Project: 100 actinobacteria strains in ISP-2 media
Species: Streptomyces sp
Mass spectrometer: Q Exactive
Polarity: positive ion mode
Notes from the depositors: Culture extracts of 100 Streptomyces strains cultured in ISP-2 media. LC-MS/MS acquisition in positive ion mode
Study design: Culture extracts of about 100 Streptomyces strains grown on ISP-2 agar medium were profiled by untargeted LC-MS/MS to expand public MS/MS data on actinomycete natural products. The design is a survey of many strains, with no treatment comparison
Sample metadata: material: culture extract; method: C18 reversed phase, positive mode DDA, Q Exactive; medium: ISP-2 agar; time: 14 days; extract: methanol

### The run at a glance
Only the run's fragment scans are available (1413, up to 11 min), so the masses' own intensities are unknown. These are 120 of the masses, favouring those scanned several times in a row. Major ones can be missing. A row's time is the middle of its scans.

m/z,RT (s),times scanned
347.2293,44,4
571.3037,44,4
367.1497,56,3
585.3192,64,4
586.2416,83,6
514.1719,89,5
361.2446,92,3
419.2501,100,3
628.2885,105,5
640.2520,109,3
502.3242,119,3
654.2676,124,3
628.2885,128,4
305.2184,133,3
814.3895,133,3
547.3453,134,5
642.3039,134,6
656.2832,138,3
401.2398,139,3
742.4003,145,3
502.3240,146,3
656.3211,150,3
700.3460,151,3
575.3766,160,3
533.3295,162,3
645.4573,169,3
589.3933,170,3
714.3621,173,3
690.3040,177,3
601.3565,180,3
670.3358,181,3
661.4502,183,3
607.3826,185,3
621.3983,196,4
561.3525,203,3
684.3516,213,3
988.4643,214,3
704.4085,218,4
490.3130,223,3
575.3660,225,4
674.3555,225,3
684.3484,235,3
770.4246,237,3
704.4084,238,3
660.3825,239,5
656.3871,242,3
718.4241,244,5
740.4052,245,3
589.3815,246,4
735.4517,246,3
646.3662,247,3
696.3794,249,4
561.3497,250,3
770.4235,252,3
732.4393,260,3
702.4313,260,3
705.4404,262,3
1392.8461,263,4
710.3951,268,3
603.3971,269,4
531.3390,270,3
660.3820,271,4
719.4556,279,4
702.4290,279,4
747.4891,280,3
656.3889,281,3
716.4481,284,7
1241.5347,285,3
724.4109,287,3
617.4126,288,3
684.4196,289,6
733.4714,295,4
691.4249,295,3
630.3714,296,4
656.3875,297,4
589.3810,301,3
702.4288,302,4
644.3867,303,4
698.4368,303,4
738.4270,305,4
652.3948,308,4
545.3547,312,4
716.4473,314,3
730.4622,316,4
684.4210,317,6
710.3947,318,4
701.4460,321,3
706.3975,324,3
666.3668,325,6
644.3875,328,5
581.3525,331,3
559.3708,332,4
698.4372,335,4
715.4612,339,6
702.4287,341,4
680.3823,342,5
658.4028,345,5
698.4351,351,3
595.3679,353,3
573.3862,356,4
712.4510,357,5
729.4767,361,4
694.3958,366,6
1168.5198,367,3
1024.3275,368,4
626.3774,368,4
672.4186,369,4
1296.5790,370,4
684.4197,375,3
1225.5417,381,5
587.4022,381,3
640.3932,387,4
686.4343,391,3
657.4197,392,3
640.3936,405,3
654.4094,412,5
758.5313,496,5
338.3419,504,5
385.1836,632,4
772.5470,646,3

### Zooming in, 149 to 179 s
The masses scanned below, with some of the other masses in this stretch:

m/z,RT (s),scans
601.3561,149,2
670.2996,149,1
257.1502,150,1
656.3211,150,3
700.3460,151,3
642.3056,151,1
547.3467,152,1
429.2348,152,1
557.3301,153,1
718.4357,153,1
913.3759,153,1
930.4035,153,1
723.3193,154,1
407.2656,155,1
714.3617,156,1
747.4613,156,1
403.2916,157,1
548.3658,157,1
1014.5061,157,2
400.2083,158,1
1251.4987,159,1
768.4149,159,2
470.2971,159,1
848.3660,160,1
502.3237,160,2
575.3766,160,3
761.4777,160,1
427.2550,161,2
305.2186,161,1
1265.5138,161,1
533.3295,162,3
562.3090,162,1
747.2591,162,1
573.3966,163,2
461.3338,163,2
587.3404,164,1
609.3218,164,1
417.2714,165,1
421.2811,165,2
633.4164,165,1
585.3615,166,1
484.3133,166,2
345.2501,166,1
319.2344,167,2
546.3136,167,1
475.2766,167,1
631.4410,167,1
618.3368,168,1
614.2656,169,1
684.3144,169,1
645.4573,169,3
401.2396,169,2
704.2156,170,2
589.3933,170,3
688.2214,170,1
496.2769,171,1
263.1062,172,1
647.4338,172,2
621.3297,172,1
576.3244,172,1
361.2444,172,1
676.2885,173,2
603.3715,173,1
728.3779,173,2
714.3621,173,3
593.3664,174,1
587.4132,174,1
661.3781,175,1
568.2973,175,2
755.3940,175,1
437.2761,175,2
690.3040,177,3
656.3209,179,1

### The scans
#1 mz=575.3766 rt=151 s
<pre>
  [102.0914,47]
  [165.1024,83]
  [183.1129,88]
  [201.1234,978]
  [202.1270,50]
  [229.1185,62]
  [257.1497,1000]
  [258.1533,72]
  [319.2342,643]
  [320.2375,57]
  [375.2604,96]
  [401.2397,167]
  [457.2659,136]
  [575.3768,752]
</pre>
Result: Level 3: related to the [M+H]+ ion of deferoxamine, CC(=O)N(O)CCCCCNC(=O)CCC(=O)N(O)CCCCCNC(=O)CCC(=O)N(O)CCCCCN, with +CH2 (+14.0157 Da). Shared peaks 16, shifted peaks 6. So [M+H]+ of C26H50N6O8. Probably one more CH2 (methylated form or homolog); the site is not known. The link is tentative.
Peaks:
- 102.0914 C5H12NO+
- 165.1024 C9H13N2O+
- 183.1129 C9H15N2O2+
- 319.2342 C14H31N4O4+
- 375.2604 C17H35N4O5+
- 401.2397 C18H33N4O6+
- 457.2659 C21H37N4O7+
- 575.3768 C26H51N6O8+ precursor

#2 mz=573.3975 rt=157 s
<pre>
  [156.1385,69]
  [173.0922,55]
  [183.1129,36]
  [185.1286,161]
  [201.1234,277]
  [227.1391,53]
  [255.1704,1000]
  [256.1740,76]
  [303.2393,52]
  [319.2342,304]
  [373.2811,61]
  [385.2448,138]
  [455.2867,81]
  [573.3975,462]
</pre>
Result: C27H53N6O7+; most likely C27H52N6O7 as [M+H]+. No structure assigned. Class: Fatty Acyls.
Peaks:
- 156.1385 C9H18NO+
- 173.0922 C7H13N2O3+
- 185.1286 C9H17N2O2+
- 227.1391 C11H19N2O3+
- 255.1704 C13H23N2O3+
- 303.2393 C14H31N4O3+
- 319.2342 C14H31N4O4+
- 373.2811 C18H37N4O4+
- 385.2448 C18H33N4O5+
- 455.2867 C22H39N4O6+
- 573.3975 C27H53N6O7+ precursor
Structure candidates for C27H52N6O7 [M+H]+, most likely first:
- CCCC=[N+]([O-])CCCCCNC(=O)CCC(=O)N(O)CCCCCNC(=O)CCC(=O)N(O)CCCCCN 0.42
- CCCCC=[N+]([O-])CCCCNC(=O)CCC(=O)N(O)CCCCCNC(=O)CCC(=O)N(O)CCCCCN 0.23
- not listed 0.35

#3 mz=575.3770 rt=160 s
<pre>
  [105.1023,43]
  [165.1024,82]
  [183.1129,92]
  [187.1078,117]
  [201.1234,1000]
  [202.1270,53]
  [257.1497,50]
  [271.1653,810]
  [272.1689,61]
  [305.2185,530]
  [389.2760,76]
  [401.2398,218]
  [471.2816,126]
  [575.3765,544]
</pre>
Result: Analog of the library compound (CC(=O)N(O)CCCCNC(=O)CCC(=O)N(O)CCCCCNC(=O)CCC(=O)N(O)CCCCCN); mass difference +28.0313, +C2H4. 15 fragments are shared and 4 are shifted. So [M+H]+ of C26H50N6O8. The link is tentative.
Peaks:
- 105.1023 C4H13N2O+
- 165.1024 C9H13N2O+
- 183.1129 C9H15N2O2+
- 187.1078 C8H15N2O3+
- 305.2185 C13H29N4O4+
- 389.2760 C18H37N4O5+
- 401.2398 C18H33N4O6+
- 575.3765 C26H51N6O8+ precursor

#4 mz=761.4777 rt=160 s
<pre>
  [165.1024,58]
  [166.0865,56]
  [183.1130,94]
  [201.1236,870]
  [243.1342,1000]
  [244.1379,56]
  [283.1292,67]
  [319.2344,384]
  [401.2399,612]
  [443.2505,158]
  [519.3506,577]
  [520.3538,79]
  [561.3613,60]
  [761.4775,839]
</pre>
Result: Likely CC(=O)N(O)CCCCCNC(=O)CCC(=O)N(O)CCCCCNC(=O)CCC(=O)N(O)CCCCCNC(=O)CCC(=O)N(O)CCCCCN (C34H64N8O11, [M+H]+).
Peaks:
- 165.1024 C9H13N2O+
- 166.0865 C9H12NO2+
- 183.1130 C9H15N2O2+
- 761.4775 C34H65N8O11+ precursor
Structure candidates for C34H64N8O11 [M+H]+, most likely first:
- CC(=O)N(O)CCCCCNC(=O)CCC(=O)N(O)CCCCCNC(=O)CCC(=O)N(O)CCCCCNC(=O)CCC(=O)N(O)CCCCCN 0.71
- NCCCCCN(O)C(=O)CCC(=O)NCCCCCN(O)C(=O)CCC(=O)NCCCCCN(O)C(=O)CCC(=O)NCCCCCNC(=O)CO 0.05
- not listed 0.24

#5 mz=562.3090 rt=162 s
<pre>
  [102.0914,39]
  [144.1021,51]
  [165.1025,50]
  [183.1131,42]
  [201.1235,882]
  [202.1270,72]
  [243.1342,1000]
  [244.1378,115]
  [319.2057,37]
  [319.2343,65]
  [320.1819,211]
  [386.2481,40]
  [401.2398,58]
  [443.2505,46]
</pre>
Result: C24H44N5O10+; most likely C24H43N5O10 as [M+H]+. No structure assigned.
Peaks:
- 144.1021 C7H14NO2+
- 165.1025 C9H13N2O+
- 183.1131 C9H15N2O2+
- 243.1342 C11H19N2O4+
- 319.2343 C14H31N4O4+
- 320.1819 C13H26N3O6+
- 386.2481 C15H36N3O8+
- 443.2505 C20H35N4O7+
Structure candidates for C24H43N5O10 [M+H]+, most likely first:
- CC(=O)N(O)CCCCCNC(=O)CCC(=O)N(O)CCCCCNC(=O)CCC(=O)N(O)CCCC(=O)O (in silico) 0.21
- not listed 0.79

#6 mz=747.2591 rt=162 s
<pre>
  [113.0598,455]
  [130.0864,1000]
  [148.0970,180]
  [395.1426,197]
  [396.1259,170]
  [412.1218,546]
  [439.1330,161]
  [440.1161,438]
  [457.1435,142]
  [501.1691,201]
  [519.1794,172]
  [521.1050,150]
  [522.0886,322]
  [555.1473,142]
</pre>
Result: By mass alone: 148.0970 C6H14NO3+, 130.0864 C6H12NO2+, 113.0598 C6H9O2+. Candidate ion formulas, none certain: C35H43N2O16+, score 0.09.

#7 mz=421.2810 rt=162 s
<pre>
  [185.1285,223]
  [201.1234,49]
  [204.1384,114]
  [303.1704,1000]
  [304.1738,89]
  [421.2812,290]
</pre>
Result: C22H37N4O4+; most likely C22H36N4O4 as [M+H]+. No structure assigned. Class: Benzene and substituted derivatives.
Peaks:
- 185.1285 C9H17N2O2+
- 204.1384 C13H18NO+
- 303.1704 C17H23N2O3+
- 421.2812 C22H37N4O4+ precursor
Structure candidates for C22H36N4O4 [M+H]+, most likely first:
- NCCCCCN(O)C(=O)CCC(=O)NCCCCCNC(=O)Cc1ccccc1 (in silico) 0.20
- not listed 0.80

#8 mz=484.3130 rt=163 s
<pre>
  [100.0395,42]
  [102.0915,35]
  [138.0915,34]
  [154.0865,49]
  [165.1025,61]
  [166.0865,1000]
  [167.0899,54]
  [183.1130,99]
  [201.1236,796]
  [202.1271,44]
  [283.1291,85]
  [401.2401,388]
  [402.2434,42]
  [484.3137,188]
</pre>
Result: C23H42N5O6+; most likely C23H41N5O6 as [M+H]+. No structure assigned.
Peaks:
- 100.0395 C4H6NO2+
- 154.0865 C8H12NO2+
- 165.1025 C9H13N2O+
- 166.0865 C9H12NO2+
- 183.1130 C9H15N2O2+
- 283.1291 C13H19N2O5+
- 401.2401 C18H33N4O6+ (C5H9N lost)
- 484.3137 C23H42N5O6+ precursor

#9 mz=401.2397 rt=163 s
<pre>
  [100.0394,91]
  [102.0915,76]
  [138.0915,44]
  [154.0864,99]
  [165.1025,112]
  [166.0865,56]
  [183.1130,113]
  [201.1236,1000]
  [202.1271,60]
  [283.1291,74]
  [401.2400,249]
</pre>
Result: Tentative: Bisucaberin (C18H32N4O6, [M+H]+), O=C1CCC(=O)N(O)CCCCCNC(=O)CCC(=O)N(O)CCCCCN1, or a close isomer. (Phenylpropanoids and polyketides / Macrolactams).
Peaks:
- 100.0394 C4H6NO2+
- 138.0915 C8H12NO+
- 154.0864 C8H12NO2+
- 165.1025 C9H13N2O+
- 166.0865 C9H12NO2+
- 183.1130 C9H15N2O2+
- 283.1291 C13H19N2O5+
- 401.2400 C18H33N4O6+ precursor

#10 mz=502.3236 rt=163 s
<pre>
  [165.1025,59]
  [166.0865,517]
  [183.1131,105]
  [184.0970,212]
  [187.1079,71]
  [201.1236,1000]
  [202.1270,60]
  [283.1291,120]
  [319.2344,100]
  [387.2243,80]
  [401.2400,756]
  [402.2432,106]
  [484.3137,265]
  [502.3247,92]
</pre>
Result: Likely NCCCCCN(O)C(=O)CCC(=O)NCCCCCN(O)C(=O)CCC(=O)NCCCCC=O (C23H43N5O7, [M+H]+). Class: Fatty Acyls.
Peaks:
- 165.1025 C9H13N2O+
- 166.0865 C9H12NO2+
- 183.1131 C9H15N2O2+
- 184.0970 C9H14NO3+
- 187.1079 C8H15N2O3+
- 283.1291 C13H19N2O5+
- 319.2344 C14H31N4O4+
- 387.2243 C17H31N4O6+
- 401.2400 C18H33N4O6+
- 484.3137 C23H42N5O6+ (H2O lost)
- 502.3247 C23H44N5O7+ precursor
Structure candidates for C23H43N5O7 [M+H]+, most likely first:
- NCCCCCN(O)C(=O)CCC(=O)NCCCCCN(O)C(=O)CCC(=O)NCCCCC=O 0.71
- not listed 0.29

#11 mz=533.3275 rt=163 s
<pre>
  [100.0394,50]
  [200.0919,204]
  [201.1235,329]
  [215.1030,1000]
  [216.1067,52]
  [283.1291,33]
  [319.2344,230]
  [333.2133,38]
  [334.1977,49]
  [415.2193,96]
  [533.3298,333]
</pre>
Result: C23H45N6O8+; most likely C23H44N6O8 as [M+H]+. No structure assigned. Class: Fatty Acyls.
Peaks:
- 100.0394 C4H6NO2+
- 200.0919 C9H14NO4+
- 319.2344 C14H31N4O4+
- 334.1977 C14H28N3O6+
- 415.2193 C18H31N4O7+
- 533.3298 C23H45N6O8+ precursor

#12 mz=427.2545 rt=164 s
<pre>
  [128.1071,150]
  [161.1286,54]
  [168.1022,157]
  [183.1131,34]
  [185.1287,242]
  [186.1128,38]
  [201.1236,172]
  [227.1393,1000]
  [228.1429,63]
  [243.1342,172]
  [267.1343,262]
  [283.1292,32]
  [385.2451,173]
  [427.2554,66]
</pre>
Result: Best ion formula, uncertain: C20H35N4O6+.
Peaks:
- 128.1071 C7H14NO+
- 161.1286 C7H17N2O2+
- 168.1022 C9H14NO2+
- 185.1287 C9H17N2O2+
- 227.1393 C11H19N2O3+
- 243.1342 C11H19N2O4+
- 267.1343 C13H19N2O4+
- 385.2451 C18H33N4O5+ (C2H2O lost)
- 427.2554 C20H35N4O6+ precursor

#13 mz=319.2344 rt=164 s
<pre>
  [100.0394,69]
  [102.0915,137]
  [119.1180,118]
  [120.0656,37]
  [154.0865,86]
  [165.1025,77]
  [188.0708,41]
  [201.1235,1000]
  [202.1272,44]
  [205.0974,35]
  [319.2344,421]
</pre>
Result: The ion is C14H31N4O4+. May be an in-source fragment.
Peaks:
- 100.0394 C4H6NO2+
- 102.0915 C5H12NO+
- 119.1180 C5H15N2O+
- 154.0865 C8H12NO2+
- 165.1025 C9H13N2O+
- 319.2344 C14H31N4O4+ precursor

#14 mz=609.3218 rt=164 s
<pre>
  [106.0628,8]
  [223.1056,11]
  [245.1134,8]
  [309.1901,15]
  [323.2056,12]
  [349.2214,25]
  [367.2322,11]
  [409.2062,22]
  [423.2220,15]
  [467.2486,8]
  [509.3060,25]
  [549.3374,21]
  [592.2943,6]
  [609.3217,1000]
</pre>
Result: desmethylenylnocardamine, O=C1CCC(=O)N(O)CCCCCNC(=O)CCC(=O)N(O)CCCCNC(=O)CCC(=O)N(O)CCCCCN1; C26H46N6O9, [M+Na]+. No standard was run. Class: Macrolactams.
Peaks:
- 106.0628 C5H9NNa+
- 223.1056 C9H16N2NaO3+
- 592.2943 C26H43N5NaO9+ (NH3 lost)
- 609.3217 C26H46N6NaO9+ precursor
Structure candidates for C26H46N6O9 [M+Na]+, most likely first:
- desmethylenylnocardamine, O=C1CCC(=O)N(O)CCCCCNC(=O)CCC(=O)N(O)CCCCNC(=O)CCC(=O)N(O)CCCCCN1 0.97
- not listed 0.03

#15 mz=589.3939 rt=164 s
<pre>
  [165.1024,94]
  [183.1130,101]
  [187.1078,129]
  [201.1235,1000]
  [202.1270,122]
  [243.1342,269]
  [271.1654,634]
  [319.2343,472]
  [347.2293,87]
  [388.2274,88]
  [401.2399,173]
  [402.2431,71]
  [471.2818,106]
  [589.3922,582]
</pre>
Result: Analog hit: deferoxamine | CC(=O)N(O)CCCCCNC(=O)CCC(=O)N(O)CCCCCNC(=O)CCC(=O)N(O)CCCCCN | [M+H]+ | delta +28.0313 | +C2H4. (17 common, 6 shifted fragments) So [M+H]+ of C27H52N6O8. The scaffold is a hypothesis.
Peaks:
- 165.1024 C9H13N2O+
- 183.1130 C9H15N2O2+
- 319.2343 C14H31N4O4+
- 401.2399 C18H33N4O6+
- 471.2818 C22H39N4O7+
- 589.3922 C27H53N6O8+ precursor

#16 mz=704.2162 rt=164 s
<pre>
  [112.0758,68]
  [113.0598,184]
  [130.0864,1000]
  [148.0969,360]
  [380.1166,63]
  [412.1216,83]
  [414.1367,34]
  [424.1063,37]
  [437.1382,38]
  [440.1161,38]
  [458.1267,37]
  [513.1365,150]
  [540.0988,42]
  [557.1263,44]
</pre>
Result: Candidate ion formulas, none certain: C34H39FNO12S+, score 0.79; C33H38NO16+, score 0.16. Under C34H39FNO12S+: fragments: 148.0969 C6H14NO3+, 130.0864 C6H12NO2+, 113.0598 C6H9O2+, 112.0758 C6H10NO+.

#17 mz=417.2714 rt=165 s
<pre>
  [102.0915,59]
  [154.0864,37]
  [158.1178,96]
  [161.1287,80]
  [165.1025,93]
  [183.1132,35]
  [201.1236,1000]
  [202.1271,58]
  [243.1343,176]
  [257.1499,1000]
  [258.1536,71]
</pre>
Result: C19H37N4O6+; most likely C19H36N4O6 as [M+H]+. No structure assigned.
Peaks:
- 102.0915 C5H12NO+
- 158.1178 C8H16NO2+
- 161.1287 C7H17N2O2+
- 165.1025 C9H13N2O+
- 243.1343 C11H19N2O4+
- 257.1499 C12H21N2O4+
Structure candidates for C19H36N4O6 [M+H]+, most likely first:
- CCC(=O)NCCCCCN(O)C(=O)CCC(=O)NCCCCCN(O)C(C)=O (in silico) 0.09
- CCC(=O)N(O)CCCCCNC(=O)CCC(=O)N(O)CCCCCNC(C)=O (in silico) 0.05
- not listed 0.86

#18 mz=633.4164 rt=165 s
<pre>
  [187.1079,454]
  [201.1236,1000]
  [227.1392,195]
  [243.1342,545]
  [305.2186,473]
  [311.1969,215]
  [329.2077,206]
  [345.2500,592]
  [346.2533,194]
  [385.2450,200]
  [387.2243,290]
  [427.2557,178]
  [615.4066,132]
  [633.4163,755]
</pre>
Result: Precursor loses H2O to 615.4066.

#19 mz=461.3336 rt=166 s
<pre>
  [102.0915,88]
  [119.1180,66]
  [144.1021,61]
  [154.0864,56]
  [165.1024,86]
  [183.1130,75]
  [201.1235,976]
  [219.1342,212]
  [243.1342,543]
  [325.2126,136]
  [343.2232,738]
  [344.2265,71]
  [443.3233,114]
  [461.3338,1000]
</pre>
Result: Precursor loses H2O to 443.3233. Candidate ion formulas, none certain: C22H45N4O6+, score 0.57. If right, neutral C22H44N4O6, [M+H]+. Under C22H45N4O6+: assigned ions: 443.3233 C22H43N4O5+, 343.2232 C17H31N2O5+, 243.1342 C11H19N2O4+, 219.1342 C9H19N2O4+, 183.1130 C9H15N2O2+, 165.1024 C9H13N2O+, 154.0864 C8H12NO2+, 144.1021 C7H14NO2+, 119.1180 C5H15N2O+, 102.0915 C5H12NO+.

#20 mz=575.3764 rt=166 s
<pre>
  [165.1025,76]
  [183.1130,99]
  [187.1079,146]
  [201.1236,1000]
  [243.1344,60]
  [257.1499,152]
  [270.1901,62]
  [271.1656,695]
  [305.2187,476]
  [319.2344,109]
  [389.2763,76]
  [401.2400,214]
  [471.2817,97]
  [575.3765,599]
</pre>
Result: C26H51N6O8+; most likely C26H50N6O8 as [M+H]+. No structure assigned. Class: Fatty Acyls.
Peaks:
- 165.1025 C9H13N2O+
- 183.1130 C9H15N2O2+
- 187.1079 C8H15N2O3+
- 305.2187 C13H29N4O4+
- 319.2344 C14H31N4O4+
- 389.2763 C18H37N4O5+
- 401.2400 C18H33N4O6+
- 471.2817 C22H39N4O7+
- 575.3765 C26H51N6O8+ precursor

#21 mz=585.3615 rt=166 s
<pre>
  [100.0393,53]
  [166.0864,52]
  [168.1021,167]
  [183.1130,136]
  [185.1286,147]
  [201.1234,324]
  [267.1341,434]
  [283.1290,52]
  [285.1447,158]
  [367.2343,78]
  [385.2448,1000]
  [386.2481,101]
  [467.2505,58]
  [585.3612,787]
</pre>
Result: C27H48N6O8, seen as [M+H]+. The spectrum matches dehydroxynocardamine, O=C1CCC(=O)NCCCCCN(O)C(=O)CCC(=O)NCCCCCN(O)C(=O)CCC(=O)NCCCCCN1 (MSI level 2). Compound class: Macrolactams.
Peaks:
- 100.0393 C4H6NO2+
- 166.0864 C9H12NO2+
- 168.1021 C9H14NO2+
- 183.1130 C9H15N2O2+
- 185.1286 C9H17N2O2+
- 385.2448 C18H33N4O5+
- 467.2505 C22H35N4O7+
- 585.3612 C27H49N6O8+ precursor

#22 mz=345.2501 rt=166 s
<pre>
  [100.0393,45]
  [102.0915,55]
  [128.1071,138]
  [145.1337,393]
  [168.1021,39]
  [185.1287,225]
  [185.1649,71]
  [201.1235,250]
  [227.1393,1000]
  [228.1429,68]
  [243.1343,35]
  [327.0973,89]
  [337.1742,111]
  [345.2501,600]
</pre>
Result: C16H33N4O4+; most likely C16H32N4O4 as [M+H]+. No structure assigned.
Peaks:
- 100.0393 C4H6NO2+
- 102.0915 C5H12NO+
- 128.1071 C7H14NO+
- 145.1337 C7H17N2O+
- 185.1287 C9H17N2O2+
- 185.1649 C10H21N2O+
- 227.1393 C11H19N2O3+
- 345.2501 C16H33N4O4+ precursor
Structure candidates for C16H32N4O4 [M+H]+, most likely first:
- CC(=O)NCCCCCNC(=O)CCC(=O)N(O)CCCCCN (in silico) 0.19
- not listed 0.81

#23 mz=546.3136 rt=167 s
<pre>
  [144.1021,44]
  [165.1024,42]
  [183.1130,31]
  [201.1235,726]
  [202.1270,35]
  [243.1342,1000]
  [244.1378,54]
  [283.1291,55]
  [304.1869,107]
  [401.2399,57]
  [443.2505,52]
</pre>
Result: C24H44N5O9+; most likely C24H43N5O9 as [M+H]+. No structure assigned. Class: Fatty Acyls.
Peaks:
- 144.1021 C7H14NO2+
- 165.1024 C9H13N2O+
- 243.1342 C11H19N2O4+
- 283.1291 C13H19N2O5+
- 304.1869 C13H26N3O5+
- 401.2399 C18H33N4O6+
- 443.2505 C20H35N4O7+
Structure candidates for C24H43N5O9 [M+H]+, most likely first:
- CC(=O)N(O)CCCCCNC(=O)CCC(=O)N(O)CCCCCNC(=O)CCC(=O)N(O)CCCC=O (in silico) 0.16
- CC(=O)N(O)CCCCCNC(=O)CCC(=O)N(O)CCCCCNC(=O)CCC(=O)NCCCC(=O)O (in silico) 0.04
- not listed 0.80

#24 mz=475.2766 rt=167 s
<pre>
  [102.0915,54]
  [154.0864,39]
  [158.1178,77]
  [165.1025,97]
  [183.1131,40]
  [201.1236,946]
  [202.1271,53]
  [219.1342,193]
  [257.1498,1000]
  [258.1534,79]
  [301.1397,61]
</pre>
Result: C21H39N4O8+; most likely C21H38N4O8 as [M+H]+. No structure assigned. Class: Fatty Acyls.
Peaks:
- 102.0915 C5H12NO+
- 158.1178 C8H16NO2+
- 165.1025 C9H13N2O+
- 183.1131 C9H15N2O2+
- 219.1342 C9H19N2O4+
- 257.1498 C12H21N2O4+
- 301.1397 C13H21N2O6+
Structure candidates for C21H38N4O8 [M+H]+, most likely first:
- CCC(=O)N(O)CCCCCNC(=O)CCC(=O)N(O)CCCCCNC(=O)CCC(=O)O (in silico) 0.13
- CCC(=O)NCCCCCN(O)C(=O)CCC(=O)NCCCCCN(O)C(=O)CCC(=O)O (in silico) 0.03
- not listed 0.84

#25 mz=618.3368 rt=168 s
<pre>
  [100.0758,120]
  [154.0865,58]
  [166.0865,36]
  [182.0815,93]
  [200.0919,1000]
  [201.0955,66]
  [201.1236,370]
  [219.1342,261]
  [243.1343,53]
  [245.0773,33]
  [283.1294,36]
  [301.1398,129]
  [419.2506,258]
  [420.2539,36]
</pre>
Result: C27H48N5O11+; most likely C27H47N5O11 as [M+H]+. No structure assigned. Class: Fatty Acyls.
Peaks:
- 100.0758 C5H10NO+
- 154.0865 C8H12NO2+
- 182.0815 C9H12NO3+
- 200.0919 C9H14NO4+
- 219.1342 C9H19N2O4+
- 243.1343 C11H19N2O4+
- 301.1398 C13H21N2O6+
- 419.2506 C18H35N4O7+

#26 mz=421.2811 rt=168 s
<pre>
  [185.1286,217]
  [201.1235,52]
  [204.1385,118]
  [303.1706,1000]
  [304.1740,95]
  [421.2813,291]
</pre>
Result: C22H37N4O4+; most likely C22H36N4O4 as [M+H]+. No structure assigned. Class: Benzene and substituted derivatives.
Peaks:
- 185.1286 C9H17N2O2+
- 204.1385 C13H18NO+
- 303.1706 C17H23N2O3+
- 421.2813 C22H37N4O4+ precursor
Structure candidates for C22H36N4O4 [M+H]+, most likely first:
- NCCCCCN(O)C(=O)CCC(=O)NCCCCCNC(=O)Cc1ccccc1 (in silico) 0.20
- not listed 0.80

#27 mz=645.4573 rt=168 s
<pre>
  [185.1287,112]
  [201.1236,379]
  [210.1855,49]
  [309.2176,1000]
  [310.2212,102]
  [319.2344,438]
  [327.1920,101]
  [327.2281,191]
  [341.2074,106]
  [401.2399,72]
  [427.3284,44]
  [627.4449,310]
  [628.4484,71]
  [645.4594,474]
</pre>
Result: Precursor loses H2O to 627.4449. Candidate ion formulas, none certain: C36H61N4O6+, score 0.29.

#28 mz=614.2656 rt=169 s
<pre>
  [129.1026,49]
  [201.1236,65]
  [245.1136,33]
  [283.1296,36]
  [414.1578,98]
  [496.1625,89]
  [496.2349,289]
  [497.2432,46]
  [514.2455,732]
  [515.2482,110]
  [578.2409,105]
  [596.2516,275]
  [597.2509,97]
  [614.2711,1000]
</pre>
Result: Candidate ion formulas, none certain: C36H35F3N3O3+, score 0.75; C38H36N3O5+, score 0.21. If right, neutral C36H34F3N3O3, [M+H]+. Under C36H35F3N3O3+: assigned product ions: 596.2516 C36H33F3N3O2+, 578.2409 C36H31F3N3O+, 514.2455 C32H31F3N3+, 496.1625 C30H21F3N3O+, 414.1578 C28H20N3O+, 129.1026 C6H13N2O+.

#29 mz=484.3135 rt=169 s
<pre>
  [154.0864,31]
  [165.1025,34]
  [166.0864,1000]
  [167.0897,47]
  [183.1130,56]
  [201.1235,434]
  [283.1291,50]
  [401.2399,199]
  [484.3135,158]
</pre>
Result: C23H42N5O6+; most likely C23H41N5O6 as [M+H]+. No structure assigned.
Peaks:
- 166.0864 C9H12NO2+
- 183.1130 C9H15N2O2+
- 283.1291 C13H19N2O5+
- 401.2399 C18H33N4O6+ (C5H9N lost)
- 484.3135 C23H42N5O6+ precursor

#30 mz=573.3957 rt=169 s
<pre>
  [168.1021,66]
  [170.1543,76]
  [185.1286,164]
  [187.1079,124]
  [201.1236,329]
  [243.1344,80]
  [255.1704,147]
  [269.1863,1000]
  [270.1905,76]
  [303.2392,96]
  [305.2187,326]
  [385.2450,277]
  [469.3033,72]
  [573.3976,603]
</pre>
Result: By mass alone: 170.1543 C10H20NO+.

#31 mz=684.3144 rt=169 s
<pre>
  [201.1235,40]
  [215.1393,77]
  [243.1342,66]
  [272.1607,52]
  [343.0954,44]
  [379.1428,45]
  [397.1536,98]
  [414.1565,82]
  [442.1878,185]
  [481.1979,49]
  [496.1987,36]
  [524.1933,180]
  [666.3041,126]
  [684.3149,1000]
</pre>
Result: Precursor loses H2O to 666.3041.

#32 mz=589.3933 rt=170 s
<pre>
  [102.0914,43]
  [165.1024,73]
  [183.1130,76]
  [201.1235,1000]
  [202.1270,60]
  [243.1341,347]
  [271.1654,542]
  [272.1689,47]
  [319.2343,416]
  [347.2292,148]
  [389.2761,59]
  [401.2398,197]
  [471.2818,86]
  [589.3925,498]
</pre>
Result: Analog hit: deferoxamine | CC(=O)N(O)CCCCCNC(=O)CCC(=O)N(O)CCCCCNC(=O)CCC(=O)N(O)CCCCCN | [M+H]+ | delta +28.0313 | +C2H4. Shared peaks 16, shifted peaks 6. That gives C27H52N6O8 ([M+H]+). Treat the relationship as a lead only.
Peaks:
- 102.0914 C5H12NO+
- 165.1024 C9H13N2O+
- 183.1130 C9H15N2O2+
- 319.2343 C14H31N4O4+
- 389.2761 C18H37N4O5+
- 401.2398 C18H33N4O6+
- 471.2818 C22H39N4O7+
- 589.3925 C27H53N6O8+ precursor

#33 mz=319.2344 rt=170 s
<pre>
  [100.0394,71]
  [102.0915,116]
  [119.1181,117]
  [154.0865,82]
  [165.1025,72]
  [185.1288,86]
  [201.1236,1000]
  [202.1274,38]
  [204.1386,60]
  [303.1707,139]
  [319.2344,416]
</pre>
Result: C14H31N4O4+; most likely C14H30N4O4 as [M+H]+. No structure assigned.
Peaks:
- 100.0394 C4H6NO2+
- 102.0915 C5H12NO+
- 119.1181 C5H15N2O+
- 154.0865 C8H12NO2+
- 165.1025 C9H13N2O+
- 185.1288 C9H17N2O2+
- 204.1386 C13H18NO+
- 319.2344 C14H31N4O4+ precursor
Structure candidates for C14H30N4O4 [M+H]+, most likely first:
- NCCCCCN(O)C(=O)CCC(=O)NCCCCCNO (in silico) 0.15
- NCCCCCN(O)C(=O)CCC(=O)N(O)CCCCCN (in silico) 0.06
- not listed 0.79

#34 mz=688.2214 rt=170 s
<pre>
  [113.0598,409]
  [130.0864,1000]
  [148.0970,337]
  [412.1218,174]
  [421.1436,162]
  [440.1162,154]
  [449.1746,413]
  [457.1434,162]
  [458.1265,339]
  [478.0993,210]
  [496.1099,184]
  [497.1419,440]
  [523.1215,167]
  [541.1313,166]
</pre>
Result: By mass alone: 148.0970 C6H14NO3+, 130.0864 C6H12NO2+, 113.0598 C6H9O2+.

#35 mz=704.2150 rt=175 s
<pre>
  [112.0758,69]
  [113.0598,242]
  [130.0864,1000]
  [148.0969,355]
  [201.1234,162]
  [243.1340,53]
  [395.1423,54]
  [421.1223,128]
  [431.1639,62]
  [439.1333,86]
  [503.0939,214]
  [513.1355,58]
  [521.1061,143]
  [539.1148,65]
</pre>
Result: By mass alone: 148.0969 C6H14NO3+, 130.0864 C6H12NO2+, 113.0598 C6H9O2+, 112.0758 C6H10NO+.

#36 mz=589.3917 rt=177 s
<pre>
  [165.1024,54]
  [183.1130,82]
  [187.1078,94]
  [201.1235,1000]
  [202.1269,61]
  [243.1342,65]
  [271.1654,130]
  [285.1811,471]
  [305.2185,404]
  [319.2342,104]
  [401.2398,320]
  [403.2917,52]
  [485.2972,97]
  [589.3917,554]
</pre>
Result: C27H53N6O8+; most likely C27H52N6O8 as [M+H]+. No structure assigned. Class: Fatty Acyls.
Peaks:
- 165.1024 C9H13N2O+
- 183.1130 C9H15N2O2+
- 187.1078 C8H15N2O3+
- 305.2185 C13H29N4O4+
- 319.2342 C14H31N4O4+
- 401.2398 C18H33N4O6+
- 403.2917 C19H39N4O5+
- 485.2972 C23H41N4O7+
- 589.3917 C27H53N6O8+ precursor

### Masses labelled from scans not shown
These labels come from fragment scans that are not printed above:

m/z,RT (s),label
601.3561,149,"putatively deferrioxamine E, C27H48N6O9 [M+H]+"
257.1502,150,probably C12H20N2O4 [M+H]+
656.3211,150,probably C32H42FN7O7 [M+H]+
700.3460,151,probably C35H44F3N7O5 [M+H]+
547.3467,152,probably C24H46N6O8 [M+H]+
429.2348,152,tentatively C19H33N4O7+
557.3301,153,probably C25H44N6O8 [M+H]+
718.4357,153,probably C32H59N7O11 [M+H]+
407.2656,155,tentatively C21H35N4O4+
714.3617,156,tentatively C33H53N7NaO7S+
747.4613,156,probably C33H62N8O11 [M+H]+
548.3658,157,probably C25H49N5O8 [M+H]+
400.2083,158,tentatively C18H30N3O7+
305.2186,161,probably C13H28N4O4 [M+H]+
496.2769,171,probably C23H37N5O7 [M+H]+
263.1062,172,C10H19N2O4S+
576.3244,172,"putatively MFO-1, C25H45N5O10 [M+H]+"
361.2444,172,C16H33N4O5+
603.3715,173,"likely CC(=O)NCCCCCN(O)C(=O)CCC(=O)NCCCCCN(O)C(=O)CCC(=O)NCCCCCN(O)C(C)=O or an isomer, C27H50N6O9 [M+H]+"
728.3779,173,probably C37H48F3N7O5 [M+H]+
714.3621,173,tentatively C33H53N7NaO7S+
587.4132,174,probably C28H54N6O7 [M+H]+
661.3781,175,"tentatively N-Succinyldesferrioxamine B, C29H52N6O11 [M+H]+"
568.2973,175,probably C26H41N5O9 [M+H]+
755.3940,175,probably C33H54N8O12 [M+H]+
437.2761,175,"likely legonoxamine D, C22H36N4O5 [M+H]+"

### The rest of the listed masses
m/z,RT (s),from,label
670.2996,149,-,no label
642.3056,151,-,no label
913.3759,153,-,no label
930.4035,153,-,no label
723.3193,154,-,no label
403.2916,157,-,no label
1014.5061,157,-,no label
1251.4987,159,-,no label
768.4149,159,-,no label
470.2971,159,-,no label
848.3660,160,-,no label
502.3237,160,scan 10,"likely NCCCCCN(O)C(=O)CCC(=O)NCCCCCN(O)C(=O)CCC(=O)NCCCCC=O, C23H43N5O7 [M+H]+"
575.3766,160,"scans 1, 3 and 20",probably C26H50N6O8 [M+H]+
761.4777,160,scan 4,"likely CC(=O)N(O)CCCCCNC(=O)CCC(=O)N(O)CCCCCNC(=O)CCC(=O)N(O)CCCCCNC(=O)CCC(=O)N(O)CCCCCN, C34H64N8O11 [M+H]+"
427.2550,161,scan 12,tentatively C20H35N4O6+
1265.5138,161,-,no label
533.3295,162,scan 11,probably C23H44N6O8 [M+H]+
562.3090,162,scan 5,probably C24H43N5O10 [M+H]+
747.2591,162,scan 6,no label
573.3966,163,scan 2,probably C27H52N6O7 [M+H]+
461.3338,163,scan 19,no label
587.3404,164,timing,probably [M+H]+ of the molecule that gives 609.3218 (desmethylenylnocardamine)
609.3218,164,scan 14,"desmethylenylnocardamine, C26H46N6O9 [M+Na]+"
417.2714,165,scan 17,probably C19H36N4O6 [M+H]+
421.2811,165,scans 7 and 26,probably C22H36N4O4 [M+H]+
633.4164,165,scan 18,no label
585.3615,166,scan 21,"putatively dehydroxynocardamine, C27H48N6O8 [M+H]+"
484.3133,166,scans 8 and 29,probably C23H41N5O6 [M+H]+
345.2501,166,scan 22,probably C16H32N4O4 [M+H]+
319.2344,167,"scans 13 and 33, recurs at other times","probably C14H30N4O4 [M+H]+ (perhaps background, or a peak's tail)"
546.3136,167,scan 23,probably C24H43N5O9 [M+H]+
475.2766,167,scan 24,probably C21H38N4O8 [M+H]+
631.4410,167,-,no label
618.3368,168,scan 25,probably C27H47N5O11 [M+H]+
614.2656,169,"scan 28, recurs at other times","no label (perhaps background, or a peak's tail)"
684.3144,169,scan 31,no label
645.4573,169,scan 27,no label
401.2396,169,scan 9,"tentatively Bisucaberin or an isomer, C18H32N4O6 [M+H]+"
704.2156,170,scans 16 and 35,no label
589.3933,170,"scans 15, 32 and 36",probably C27H52N6O8 [M+H]+
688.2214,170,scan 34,no label
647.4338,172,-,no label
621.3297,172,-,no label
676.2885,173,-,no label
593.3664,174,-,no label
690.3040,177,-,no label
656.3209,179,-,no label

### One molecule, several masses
- At 164 s, 2 masses probably come from one molecule, desmethylenylnocardamine (C26H46N6O9): 609.3218 [M+Na]+ and 587.3404 [M+H]+.